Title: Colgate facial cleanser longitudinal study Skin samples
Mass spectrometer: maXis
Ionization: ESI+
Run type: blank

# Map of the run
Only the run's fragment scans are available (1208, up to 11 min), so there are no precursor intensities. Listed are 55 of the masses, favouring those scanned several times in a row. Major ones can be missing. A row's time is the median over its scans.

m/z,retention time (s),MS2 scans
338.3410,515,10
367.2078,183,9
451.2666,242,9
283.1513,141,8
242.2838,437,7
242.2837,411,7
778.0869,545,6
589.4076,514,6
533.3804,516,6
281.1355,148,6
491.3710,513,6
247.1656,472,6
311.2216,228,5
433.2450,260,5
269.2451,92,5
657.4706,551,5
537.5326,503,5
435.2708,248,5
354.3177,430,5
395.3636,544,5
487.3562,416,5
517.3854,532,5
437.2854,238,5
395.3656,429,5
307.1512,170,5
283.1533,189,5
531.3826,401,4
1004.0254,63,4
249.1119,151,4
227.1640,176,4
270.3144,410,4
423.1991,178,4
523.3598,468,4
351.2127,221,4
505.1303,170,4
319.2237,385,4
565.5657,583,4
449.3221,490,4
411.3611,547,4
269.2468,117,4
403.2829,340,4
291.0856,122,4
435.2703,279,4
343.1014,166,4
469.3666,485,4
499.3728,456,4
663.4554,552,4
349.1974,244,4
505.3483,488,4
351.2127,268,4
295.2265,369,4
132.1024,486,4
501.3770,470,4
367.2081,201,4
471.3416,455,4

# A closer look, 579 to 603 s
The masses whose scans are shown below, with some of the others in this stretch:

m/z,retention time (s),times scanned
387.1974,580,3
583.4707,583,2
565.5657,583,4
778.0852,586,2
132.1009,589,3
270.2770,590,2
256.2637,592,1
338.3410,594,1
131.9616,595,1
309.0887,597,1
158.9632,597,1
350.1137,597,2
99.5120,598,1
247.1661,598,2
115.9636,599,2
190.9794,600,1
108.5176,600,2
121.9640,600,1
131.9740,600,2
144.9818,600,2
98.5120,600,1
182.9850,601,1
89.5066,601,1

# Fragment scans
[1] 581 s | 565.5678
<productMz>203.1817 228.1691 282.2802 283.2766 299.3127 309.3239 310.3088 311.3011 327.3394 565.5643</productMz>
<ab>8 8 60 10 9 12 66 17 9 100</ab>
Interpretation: [M+H]+ of C36H72N2O2; a weak lead is N-[2-(hexadecanoylamino)ethyl]octadecanamide, CCCCCCCCCCCCCCCCCC(=O)NCCNC(=O)CCCCCCCCCCCCCCC or something close to it. This scan alone may not settle the call.

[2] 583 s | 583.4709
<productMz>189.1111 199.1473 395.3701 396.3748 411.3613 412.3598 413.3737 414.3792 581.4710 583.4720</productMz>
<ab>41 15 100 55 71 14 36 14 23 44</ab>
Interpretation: Best ion formula, uncertain: C38H63O4+. Another ion of the same compound would help confirm this.

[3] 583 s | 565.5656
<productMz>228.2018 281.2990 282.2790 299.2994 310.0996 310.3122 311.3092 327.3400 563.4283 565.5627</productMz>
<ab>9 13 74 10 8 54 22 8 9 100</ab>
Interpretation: [M+H]+ of C36H72N2O2; probably N-[2-(hexadecanoylamino)ethyl]octadecanamide, CCCCCCCCCCCCCCCCCC(=O)NCCNC(=O)CCCCCCCCCCCCCCC or a near isomer. Class: Fatty Acyls. This scan alone may not settle the call.

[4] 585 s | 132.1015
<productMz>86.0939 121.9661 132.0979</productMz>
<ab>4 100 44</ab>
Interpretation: Best ion formula, uncertain: C6H14NO2+. This scan alone may not settle the call. Much of the strong signal is not assigned to this ion.

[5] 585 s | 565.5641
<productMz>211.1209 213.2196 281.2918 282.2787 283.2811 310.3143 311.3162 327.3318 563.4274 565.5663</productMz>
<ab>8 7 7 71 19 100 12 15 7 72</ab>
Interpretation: Best ion formula, uncertain: C36H73N2O2+.

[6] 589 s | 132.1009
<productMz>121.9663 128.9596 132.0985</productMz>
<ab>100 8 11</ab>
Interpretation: Ion formula C6H14NO2+; adduct and structure open. This scan alone may not settle the call. Much of the strong signal is not assigned to this ion.

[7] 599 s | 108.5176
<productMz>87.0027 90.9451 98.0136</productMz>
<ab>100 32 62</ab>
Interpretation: Reads as inorganic or metal-containing ion. This scan alone may not settle the call.

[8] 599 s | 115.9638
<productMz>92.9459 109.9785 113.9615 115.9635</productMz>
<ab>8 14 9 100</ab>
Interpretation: Reads as inorganic or metal-containing ion. This scan alone may not settle the call.

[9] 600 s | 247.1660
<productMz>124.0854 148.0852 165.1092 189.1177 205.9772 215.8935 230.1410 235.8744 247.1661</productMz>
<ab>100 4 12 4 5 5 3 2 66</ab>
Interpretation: Ion formula C12H19N6+; adduct and structure open. This scan alone may not settle the call. Much of the strong signal is not assigned to this ion.

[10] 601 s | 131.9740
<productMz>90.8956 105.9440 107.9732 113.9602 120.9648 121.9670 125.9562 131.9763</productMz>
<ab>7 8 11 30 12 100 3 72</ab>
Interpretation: Reads as inorganic or metal-containing ion.

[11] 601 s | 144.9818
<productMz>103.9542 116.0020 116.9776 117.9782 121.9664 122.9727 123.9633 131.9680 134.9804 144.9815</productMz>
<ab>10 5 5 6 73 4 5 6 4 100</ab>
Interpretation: Reads as inorganic or metal-containing ion.

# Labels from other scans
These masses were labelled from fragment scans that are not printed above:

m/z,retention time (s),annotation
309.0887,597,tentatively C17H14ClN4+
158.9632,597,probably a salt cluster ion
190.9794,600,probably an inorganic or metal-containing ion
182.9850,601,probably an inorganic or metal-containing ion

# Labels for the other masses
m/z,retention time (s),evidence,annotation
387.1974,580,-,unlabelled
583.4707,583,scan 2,tentatively C38H63O4+
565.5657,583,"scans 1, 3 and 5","likely N-[2-(hexadecanoylamino)ethyl]octadecanamide or an isomer, C36H72N2O2 [M+H]+, usually a lab contaminant"
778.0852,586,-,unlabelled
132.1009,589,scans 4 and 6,tentatively C6H14NO2+ (the spectrum may be mixed)
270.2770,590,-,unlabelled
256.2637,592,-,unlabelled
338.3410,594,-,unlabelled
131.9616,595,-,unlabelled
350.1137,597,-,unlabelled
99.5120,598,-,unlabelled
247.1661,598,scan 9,probably C12H19N6+ (the spectrum may be mixed)
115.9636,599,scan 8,probably an inorganic or metal-containing ion
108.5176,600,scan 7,probably an inorganic or metal-containing ion
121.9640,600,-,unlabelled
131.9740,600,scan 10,probably an inorganic or metal-containing ion
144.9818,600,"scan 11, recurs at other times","probably an inorganic or metal-containing ion (perhaps background, or a peak's tail)"
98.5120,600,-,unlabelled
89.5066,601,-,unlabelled